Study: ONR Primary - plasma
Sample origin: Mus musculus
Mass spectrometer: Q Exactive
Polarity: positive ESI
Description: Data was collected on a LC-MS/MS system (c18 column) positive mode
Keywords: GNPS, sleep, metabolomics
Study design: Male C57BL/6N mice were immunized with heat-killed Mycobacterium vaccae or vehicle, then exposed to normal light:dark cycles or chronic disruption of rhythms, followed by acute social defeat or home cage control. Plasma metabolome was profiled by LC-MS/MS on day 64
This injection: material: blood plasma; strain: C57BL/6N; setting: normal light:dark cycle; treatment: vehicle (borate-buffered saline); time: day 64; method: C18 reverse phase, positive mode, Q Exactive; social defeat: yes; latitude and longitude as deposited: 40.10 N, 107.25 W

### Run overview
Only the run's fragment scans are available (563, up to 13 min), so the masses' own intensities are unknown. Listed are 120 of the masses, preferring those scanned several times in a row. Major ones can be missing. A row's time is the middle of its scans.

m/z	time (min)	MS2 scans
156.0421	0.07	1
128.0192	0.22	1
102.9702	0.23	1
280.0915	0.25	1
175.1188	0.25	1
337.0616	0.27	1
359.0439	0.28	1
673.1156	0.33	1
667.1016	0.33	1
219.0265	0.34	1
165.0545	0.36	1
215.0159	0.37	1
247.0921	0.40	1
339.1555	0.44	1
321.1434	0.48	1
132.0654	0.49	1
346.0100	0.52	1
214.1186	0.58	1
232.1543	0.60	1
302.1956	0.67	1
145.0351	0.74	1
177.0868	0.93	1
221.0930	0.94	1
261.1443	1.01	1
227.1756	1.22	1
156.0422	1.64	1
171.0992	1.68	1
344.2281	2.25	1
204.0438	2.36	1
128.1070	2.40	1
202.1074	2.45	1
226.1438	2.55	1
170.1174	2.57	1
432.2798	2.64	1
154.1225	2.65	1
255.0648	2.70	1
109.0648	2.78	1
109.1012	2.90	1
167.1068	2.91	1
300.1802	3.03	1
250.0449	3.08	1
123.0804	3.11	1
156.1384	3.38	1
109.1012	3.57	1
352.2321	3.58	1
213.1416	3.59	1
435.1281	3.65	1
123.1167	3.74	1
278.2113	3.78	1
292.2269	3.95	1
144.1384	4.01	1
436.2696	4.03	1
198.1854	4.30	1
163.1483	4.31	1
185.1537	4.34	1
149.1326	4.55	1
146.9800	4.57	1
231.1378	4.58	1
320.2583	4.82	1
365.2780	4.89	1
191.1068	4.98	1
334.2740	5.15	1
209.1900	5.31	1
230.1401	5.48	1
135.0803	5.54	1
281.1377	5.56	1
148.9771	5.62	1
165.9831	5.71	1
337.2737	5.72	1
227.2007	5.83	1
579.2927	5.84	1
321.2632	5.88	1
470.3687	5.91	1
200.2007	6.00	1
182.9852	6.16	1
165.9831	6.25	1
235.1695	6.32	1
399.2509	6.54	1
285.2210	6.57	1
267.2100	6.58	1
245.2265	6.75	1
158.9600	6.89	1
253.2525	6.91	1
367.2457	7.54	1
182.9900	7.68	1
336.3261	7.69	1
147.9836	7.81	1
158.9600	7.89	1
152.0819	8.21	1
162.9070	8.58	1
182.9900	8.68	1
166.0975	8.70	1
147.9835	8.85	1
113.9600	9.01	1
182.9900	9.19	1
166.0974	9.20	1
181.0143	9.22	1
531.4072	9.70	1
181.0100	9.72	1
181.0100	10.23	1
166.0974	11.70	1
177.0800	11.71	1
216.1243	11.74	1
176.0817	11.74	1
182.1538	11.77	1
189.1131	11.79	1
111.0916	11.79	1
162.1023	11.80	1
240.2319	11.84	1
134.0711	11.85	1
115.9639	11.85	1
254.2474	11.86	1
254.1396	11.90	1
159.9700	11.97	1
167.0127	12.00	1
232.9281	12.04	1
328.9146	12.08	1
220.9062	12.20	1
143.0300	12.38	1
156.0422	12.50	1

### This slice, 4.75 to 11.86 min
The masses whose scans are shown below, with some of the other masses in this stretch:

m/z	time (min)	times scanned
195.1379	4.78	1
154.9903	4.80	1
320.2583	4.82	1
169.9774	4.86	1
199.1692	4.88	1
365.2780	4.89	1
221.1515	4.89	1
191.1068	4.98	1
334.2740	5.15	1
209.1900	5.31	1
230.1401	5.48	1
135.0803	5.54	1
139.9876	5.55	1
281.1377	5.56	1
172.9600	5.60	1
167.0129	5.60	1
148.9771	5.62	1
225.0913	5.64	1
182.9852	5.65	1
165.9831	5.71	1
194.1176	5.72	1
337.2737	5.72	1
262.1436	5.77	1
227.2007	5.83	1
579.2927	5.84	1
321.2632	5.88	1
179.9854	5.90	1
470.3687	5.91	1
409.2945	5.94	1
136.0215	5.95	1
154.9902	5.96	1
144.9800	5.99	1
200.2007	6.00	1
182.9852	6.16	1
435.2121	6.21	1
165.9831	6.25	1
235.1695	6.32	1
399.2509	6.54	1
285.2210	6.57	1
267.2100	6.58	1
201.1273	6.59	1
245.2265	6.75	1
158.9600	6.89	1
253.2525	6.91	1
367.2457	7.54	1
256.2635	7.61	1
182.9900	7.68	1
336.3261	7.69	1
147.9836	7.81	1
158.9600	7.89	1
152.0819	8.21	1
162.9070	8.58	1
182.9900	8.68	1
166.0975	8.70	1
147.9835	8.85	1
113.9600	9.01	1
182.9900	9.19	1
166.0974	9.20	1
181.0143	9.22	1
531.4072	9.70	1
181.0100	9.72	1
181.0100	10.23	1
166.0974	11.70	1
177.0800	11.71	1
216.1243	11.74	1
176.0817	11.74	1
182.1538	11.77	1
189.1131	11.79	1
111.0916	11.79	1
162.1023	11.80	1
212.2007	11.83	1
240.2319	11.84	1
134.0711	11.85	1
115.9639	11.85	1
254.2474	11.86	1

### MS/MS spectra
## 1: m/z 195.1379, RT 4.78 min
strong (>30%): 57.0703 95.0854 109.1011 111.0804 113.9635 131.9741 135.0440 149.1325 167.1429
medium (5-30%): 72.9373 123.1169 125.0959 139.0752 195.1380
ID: Likely formula C12H18O2 ([M+H]+, ion C12H19O2+).
Peak formulas, by exact mass:
- 57.0703 C4H9+ (loss of C8H10O2)
- 95.0854 C7H11+ (loss of C5H8O2)
- 109.1011 C8H13+ (loss of C4H6O2)
- 111.0804 C7H11O+ (loss of C5H8O)
- 123.1169 C9H15+ (loss of C3H4O2)
- 125.0959 C8H13O+ (loss of C4H6O)
- 139.0752 C8H11O2+ (loss of C4H8)
- 149.1325 C11H17+ (loss of CH2O2)
- 167.1429 C11H19O+ (loss of CO)
- 195.1380 C12H19O2+ precursor

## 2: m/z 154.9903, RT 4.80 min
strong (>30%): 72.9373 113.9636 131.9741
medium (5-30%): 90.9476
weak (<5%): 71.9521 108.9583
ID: Reads as inorganic or metal-containing ion.

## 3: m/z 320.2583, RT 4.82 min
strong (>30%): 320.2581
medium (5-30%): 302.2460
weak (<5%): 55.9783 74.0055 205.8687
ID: The ion is C20H34NO2+. A better scan would help confirm this.

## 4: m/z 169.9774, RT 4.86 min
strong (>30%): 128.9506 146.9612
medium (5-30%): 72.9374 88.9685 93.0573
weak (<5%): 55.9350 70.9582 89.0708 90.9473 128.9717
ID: Reads as inorganic or metal-containing ion.

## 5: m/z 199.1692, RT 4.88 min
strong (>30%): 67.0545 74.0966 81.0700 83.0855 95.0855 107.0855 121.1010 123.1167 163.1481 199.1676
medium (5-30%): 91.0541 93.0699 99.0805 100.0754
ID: Losses from the precursor: 2 H2O to 163.1481. Fragments with one fitting formula: 123.1167 C9H15+, 99.0805 C6H11O+, 95.0855 C7H11+, 83.0855 C6H11+, 81.0700 C6H9+, 67.0545 C5H7+. No confident formula. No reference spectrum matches.

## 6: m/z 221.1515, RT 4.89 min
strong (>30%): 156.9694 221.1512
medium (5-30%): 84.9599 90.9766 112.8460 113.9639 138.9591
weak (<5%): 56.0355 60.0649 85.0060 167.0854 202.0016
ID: The ion is C12H22NaO2+. This ion alone may not settle the call.

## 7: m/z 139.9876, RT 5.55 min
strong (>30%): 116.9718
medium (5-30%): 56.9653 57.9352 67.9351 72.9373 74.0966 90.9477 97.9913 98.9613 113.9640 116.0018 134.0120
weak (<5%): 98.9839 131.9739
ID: Reads as inorganic or metal-containing ion.

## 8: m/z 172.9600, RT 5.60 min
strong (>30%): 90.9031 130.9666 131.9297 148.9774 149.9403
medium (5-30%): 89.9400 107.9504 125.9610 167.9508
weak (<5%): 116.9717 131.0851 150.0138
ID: Reads as inorganic or metal-containing ion.

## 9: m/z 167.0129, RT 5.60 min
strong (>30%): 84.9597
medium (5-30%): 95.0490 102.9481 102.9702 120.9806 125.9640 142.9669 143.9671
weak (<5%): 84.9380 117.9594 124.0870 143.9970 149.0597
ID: Reads as inorganic or metal-containing ion.

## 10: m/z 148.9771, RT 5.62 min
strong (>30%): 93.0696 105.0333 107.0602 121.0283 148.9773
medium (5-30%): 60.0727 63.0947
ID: No confident formula. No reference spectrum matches.

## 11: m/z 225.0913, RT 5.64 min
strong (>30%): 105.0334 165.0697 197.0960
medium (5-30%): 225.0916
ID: [M+H-H2O]+ of C15H14O3; best candidate, uncertain: methyl 2-hydroxy-2,2-diphenylacetate, COC(=O)C(O)(c1ccccc1)c1ccccc1.
Peak formulas, by exact mass:
- 105.0334 C7H5O+ (loss of C8H8O)
- 165.0697 C13H9+ (loss of C2H4O2)
- 197.0960 C14H13O+ (loss of CO)
- 225.0916 C15H13O2+ precursor
Candidates for C15H14O3 [M+H-H2O]+, with the chance of each:
- 0.69 methyl 2-hydroxy-2,2-diphenylacetate, COC(=O)C(O)(c1ccccc1)c1ccccc1
- 0.31 something else

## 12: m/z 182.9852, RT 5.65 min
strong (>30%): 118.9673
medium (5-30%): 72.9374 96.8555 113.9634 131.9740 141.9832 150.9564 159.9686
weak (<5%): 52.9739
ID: Reads as inorganic or metal-containing ion.

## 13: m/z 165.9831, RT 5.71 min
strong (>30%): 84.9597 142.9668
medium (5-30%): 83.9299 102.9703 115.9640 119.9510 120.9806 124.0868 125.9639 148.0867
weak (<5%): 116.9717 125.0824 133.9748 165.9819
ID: Reads as inorganic or metal-containing ion.

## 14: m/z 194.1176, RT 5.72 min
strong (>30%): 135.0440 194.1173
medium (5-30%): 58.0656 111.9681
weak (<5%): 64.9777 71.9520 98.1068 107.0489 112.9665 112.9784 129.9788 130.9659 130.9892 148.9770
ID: The ion is C11H16NO2+. A better scan would help confirm this.
Peak formulas, by exact mass:
- 58.0656 C3H8N+ (loss of C8H8O2)
- 107.0489 C7H7O+ (loss of C4H9NO)
- 135.0440 C8H7O2+ (loss of C3H9N)
- 194.1173 C11H16NO2+ precursor
Candidates for C11H16NO2 [M]+, with the chance of each:
- 0.47 (4-carboxyphenyl)methyl-trimethylazanium, C[N+](C)(C)Cc1ccc(C(=O)O)cc1
- 0.53 something else

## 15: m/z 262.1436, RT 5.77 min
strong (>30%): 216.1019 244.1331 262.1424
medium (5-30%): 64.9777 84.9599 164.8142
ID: [M+H]+ of C15H19NO3; best candidate, uncertain: CCN(CC)c1ccc2c(C)c(CO)c(=O)oc2c1.
Peak formulas, by exact mass:
- 216.1019 C13H14NO2+ (loss of C2H6O)
- 244.1331 C15H18NO2+ (loss of H2O)
- 262.1424 C15H20NO3+ precursor
Candidates for C15H19NO3 [M+H]+, with the chance of each:
- 0.55 CCN(CC)c1ccc2c(C)c(CO)c(=O)oc2c1
- 0.45 something else

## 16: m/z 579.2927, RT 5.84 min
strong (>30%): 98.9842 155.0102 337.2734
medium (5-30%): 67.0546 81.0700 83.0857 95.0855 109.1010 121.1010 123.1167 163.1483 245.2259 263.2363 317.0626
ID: Tentative composition C27H48O11P+. Likely class: Glycerophospholipids.
Peak formulas, by exact mass:
- 67.0546 C5H7+
- 81.0700 C6H9+
- 83.0857 C6H11+
- 95.0855 C7H11+
- 98.9842 H4O4P+
- 109.1010 C8H13+
- 121.1010 C9H13+
- 123.1167 C9H15+
- 155.0102 C3H8O5P+
- 163.1483 C12H19+
- 245.2259 C18H29+
- 263.2363 C18H31O+
- 317.0626 C9H18O10P+
- 337.2734 C21H37O3+

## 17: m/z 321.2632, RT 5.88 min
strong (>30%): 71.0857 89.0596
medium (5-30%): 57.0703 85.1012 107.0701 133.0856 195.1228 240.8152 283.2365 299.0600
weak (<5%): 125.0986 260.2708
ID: Likely formula C17H36O5 ([M+H]+, ion C17H37O5+). Likely class: Organooxygen compounds.
Peak formulas, by exact mass:
- 57.0703 C4H9+
- 71.0857 C5H11+
- 85.1012 C6H13+
- 107.0701 C4H11O3+
- 195.1228 C8H19O5+ (loss of C9H18)

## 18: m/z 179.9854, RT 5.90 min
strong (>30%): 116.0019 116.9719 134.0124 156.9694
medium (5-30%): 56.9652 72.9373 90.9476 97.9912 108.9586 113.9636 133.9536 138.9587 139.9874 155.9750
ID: Likely iron adduct ion: FeC5H6N3O+.

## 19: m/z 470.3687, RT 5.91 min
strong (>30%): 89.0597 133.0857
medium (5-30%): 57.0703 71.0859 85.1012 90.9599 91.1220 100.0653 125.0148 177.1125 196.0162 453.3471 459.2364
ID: Tentatively CCCCCCCCCOCCOCCOCCOCCOCCOCCOCCO or a related isomer (C23H48O8, [M+NH4]+). Likely class: Organooxygen compounds.
Peak formulas, by exact mass:
- 57.0703 C4H9+
- 71.0859 C5H11+
- 85.1012 C6H13+
- 89.0597 C4H9O2+
- 133.0857 C6H13O3+
- 177.1125 C8H17O4+
Candidates for C23H48O8 [M+NH4]+, with the chance of each:
- 0.41 CCCCCCCCCOCCOCCOCCOCCOCCOCCOCCO
- 0.03 CCC(C)CCCCCOCCOCCOCCOCCOCCOCCOCCO (in silico)
- 0.03 CC(C)CCCCCCOCCOCCOCCOCCOCCOCCOCCO (in silico)
- 0.53 something else

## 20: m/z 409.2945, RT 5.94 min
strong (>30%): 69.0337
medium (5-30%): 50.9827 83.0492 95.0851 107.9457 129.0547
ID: Formula C24H40O5 ([M+H]+), rings plus double bonds: 5. No structure assigned.
Peak formulas, by exact mass:
- 69.0337 C4H5O+
- 83.0492 C5H7O+
- 95.0851 C7H11+
- 129.0547 C6H9O3+

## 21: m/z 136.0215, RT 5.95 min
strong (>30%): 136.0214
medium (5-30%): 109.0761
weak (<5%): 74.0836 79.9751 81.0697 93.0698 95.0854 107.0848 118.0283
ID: Tentative composition C7H6NS+.

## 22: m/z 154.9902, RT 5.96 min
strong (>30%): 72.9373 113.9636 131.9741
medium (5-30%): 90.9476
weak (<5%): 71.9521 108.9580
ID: Reads as inorganic or metal-containing ion.

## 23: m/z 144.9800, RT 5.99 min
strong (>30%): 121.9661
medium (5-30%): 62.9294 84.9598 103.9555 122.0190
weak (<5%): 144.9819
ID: Reads as inorganic or metal-containing ion.

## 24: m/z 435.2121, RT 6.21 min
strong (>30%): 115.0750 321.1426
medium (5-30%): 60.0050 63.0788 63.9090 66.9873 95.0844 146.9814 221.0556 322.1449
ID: Likely formula C18H37O8P ([M+Na]+, ion C18H37NaO8P+). Likely class: Organic phosphoric acids and derivatives.
Peak formulas, by exact mass:
- 115.0750 C6H11O2+
- 146.9814 C2H5NaO4P+
- 221.0556 C6H15NaO5P+
- 321.1426 C12H27NaO6P+ (loss of C6H10O2)
Candidates for C18H37O8P [M+Na]+, with the chance of each:
- 0.11 bis(2-butoxyethyl) 2-(4-oxobutoxy)ethyl phosphate, CCCCOCCOP(=O)(OCCOCCCC)OCCOCCCC=O
- 0.08 CCCCOCCOP(=O)(OCCOCCCC)OCCOC(=O)CCC (in silico)
- 0.03 CCCCOCCOP(=O)(OCCOCCCC)OCCOC(=O)C(C)C (in silico)
- 0.78 something else

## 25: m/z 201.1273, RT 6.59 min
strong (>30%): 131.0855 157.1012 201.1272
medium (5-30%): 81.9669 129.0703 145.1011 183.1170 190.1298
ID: The ion is C14H17O+.
Peak formulas, by exact mass:
- 129.0703 C10H9+ (loss of C4H8O)
- 131.0855 C10H11+ (loss of C4H6O)
- 145.1011 C11H13+ (loss of C3H4O)
- 157.1012 C12H13+ (loss of C2H4O)
- 183.1170 C14H15+ (loss of H2O)
- 201.1272 C14H17O+ precursor

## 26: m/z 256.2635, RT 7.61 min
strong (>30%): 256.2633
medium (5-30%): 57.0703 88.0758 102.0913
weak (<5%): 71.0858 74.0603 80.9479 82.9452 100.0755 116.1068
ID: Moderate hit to Palmitamide, CCCCCCCCCCCCCCCC(N)=O; C16H33NO as [M+H]+. The formula is firmer than the structure. Lipid shorthand: FA 16:0 amide. Chain isomers are possible. Class: Fatty Acyls.
Peak formulas, by exact mass:
- 57.0703 C4H9+ (loss of C12H25NO)
- 71.0858 C5H11+ (loss of C11H23NO)
- 74.0603 C3H8NO+ (loss of C13H26)
- 88.0758 C4H10NO+ (loss of C12H24)
- 100.0755 C5H10NO+ (loss of C11H24)
- 102.0913 C5H12NO+ (loss of C11H22)
- 116.1068 C6H14NO+ (loss of C10H20)
- 256.2633 C16H34NO+ precursor

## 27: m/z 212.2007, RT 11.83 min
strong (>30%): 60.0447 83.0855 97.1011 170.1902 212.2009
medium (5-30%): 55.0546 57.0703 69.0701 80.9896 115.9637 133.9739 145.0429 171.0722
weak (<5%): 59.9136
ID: The ion is C13H26NO+.
Peak formulas, by exact mass:
- 55.0546 C4H7+ (loss of C9H19NO)
- 57.0703 C4H9+ (loss of C9H17NO)
- 60.0447 C2H6NO+ (loss of C11H20)
- 69.0701 C5H9+ (loss of C8H17NO)
- 83.0855 C6H11+ (loss of C7H15NO)
- 97.1011 C7H13+ (loss of C6H13NO)
- 170.1902 C11H24N+ (loss of C2H2O)
- 212.2009 C13H26NO+ precursor

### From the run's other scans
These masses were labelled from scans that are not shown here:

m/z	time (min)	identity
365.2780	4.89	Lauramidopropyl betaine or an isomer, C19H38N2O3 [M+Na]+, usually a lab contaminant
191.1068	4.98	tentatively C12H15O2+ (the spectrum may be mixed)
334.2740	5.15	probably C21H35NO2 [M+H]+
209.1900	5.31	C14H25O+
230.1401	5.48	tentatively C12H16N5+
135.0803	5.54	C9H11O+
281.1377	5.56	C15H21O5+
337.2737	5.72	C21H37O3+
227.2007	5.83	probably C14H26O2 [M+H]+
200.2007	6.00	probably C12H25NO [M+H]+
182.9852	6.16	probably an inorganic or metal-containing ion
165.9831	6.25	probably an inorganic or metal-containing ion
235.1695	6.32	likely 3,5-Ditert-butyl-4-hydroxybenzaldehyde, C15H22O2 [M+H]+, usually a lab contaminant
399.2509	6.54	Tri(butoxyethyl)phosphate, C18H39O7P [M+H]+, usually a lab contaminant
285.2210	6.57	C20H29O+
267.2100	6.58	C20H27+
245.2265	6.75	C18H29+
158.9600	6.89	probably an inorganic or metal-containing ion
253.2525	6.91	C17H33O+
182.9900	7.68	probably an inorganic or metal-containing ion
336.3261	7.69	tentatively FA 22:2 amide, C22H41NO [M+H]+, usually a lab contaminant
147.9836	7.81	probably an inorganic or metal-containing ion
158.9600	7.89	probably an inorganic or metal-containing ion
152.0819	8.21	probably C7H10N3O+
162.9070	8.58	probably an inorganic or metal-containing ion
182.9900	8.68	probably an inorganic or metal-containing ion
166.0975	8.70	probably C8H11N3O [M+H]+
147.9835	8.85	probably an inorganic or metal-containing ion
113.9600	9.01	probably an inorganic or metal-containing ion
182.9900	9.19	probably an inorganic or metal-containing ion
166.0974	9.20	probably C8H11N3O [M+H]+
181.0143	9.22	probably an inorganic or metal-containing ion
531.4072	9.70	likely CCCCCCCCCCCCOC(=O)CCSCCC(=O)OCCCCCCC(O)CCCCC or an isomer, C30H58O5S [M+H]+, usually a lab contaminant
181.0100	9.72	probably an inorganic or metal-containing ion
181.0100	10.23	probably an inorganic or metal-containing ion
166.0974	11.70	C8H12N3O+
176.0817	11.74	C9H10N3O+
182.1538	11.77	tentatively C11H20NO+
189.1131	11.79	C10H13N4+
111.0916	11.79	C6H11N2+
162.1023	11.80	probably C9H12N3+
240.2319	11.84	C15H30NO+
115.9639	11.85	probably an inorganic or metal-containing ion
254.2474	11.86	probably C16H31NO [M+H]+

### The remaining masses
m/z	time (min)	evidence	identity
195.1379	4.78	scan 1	probably C12H18O2 [M+H]+
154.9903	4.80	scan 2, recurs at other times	probably an inorganic or metal-containing ion (perhaps background, or a peak's tail)
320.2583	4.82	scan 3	probably C20H34NO2+
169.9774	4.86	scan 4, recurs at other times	probably an inorganic or metal-containing ion (perhaps background, or a peak's tail)
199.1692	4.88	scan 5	unknown
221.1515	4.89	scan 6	probably C12H22NaO2+
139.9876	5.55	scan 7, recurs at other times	probably an inorganic or metal-containing ion (perhaps background, or a peak's tail)
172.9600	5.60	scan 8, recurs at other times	probably an inorganic or metal-containing ion (perhaps background, or a peak's tail)
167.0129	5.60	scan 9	probably an inorganic or metal-containing ion
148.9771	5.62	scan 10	unknown
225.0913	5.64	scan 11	tentatively methyl 2-hydroxy-2,2-diphenylacetate, C15H14O3 [M+H-H2O]+
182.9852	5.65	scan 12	probably an inorganic or metal-containing ion
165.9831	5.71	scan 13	probably an inorganic or metal-containing ion
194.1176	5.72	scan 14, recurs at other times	probably C11H16NO2+ (perhaps background, or a peak's tail)
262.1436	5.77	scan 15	tentatively CCN(CC)c1ccc2c(C)c(CO)c(=O)oc2c1, C15H19NO3 [M+H]+
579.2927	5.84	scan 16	tentatively C27H48O11P+
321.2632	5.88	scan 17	probably C17H36O5 [M+H]+
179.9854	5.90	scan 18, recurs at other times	probably an iron adduct ion (perhaps background, or a peak's tail)
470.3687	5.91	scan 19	tentatively CCCCCCCCCOCCOCCOCCOCCOCCOCCOCCO or an isomer, C23H48O8 [M+NH4]+, usually a lab contaminant
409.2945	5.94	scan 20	probably C24H40O5 [M+H]+
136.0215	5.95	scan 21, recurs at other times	tentatively C7H6NS+ (perhaps background, or a peak's tail)
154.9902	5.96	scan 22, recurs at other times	probably an inorganic or metal-containing ion (perhaps background, or a peak's tail)
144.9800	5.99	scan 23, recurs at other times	probably an inorganic or metal-containing ion (perhaps background, or a peak's tail)
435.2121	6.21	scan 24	probably C18H37O8P [M+Na]+
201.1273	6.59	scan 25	C14H17O+
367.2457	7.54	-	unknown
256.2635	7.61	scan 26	tentatively Palmitamide or an isomer, C16H33NO [M+H]+, usually a lab contaminant
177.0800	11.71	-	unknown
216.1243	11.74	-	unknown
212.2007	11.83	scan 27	C13H26NO+
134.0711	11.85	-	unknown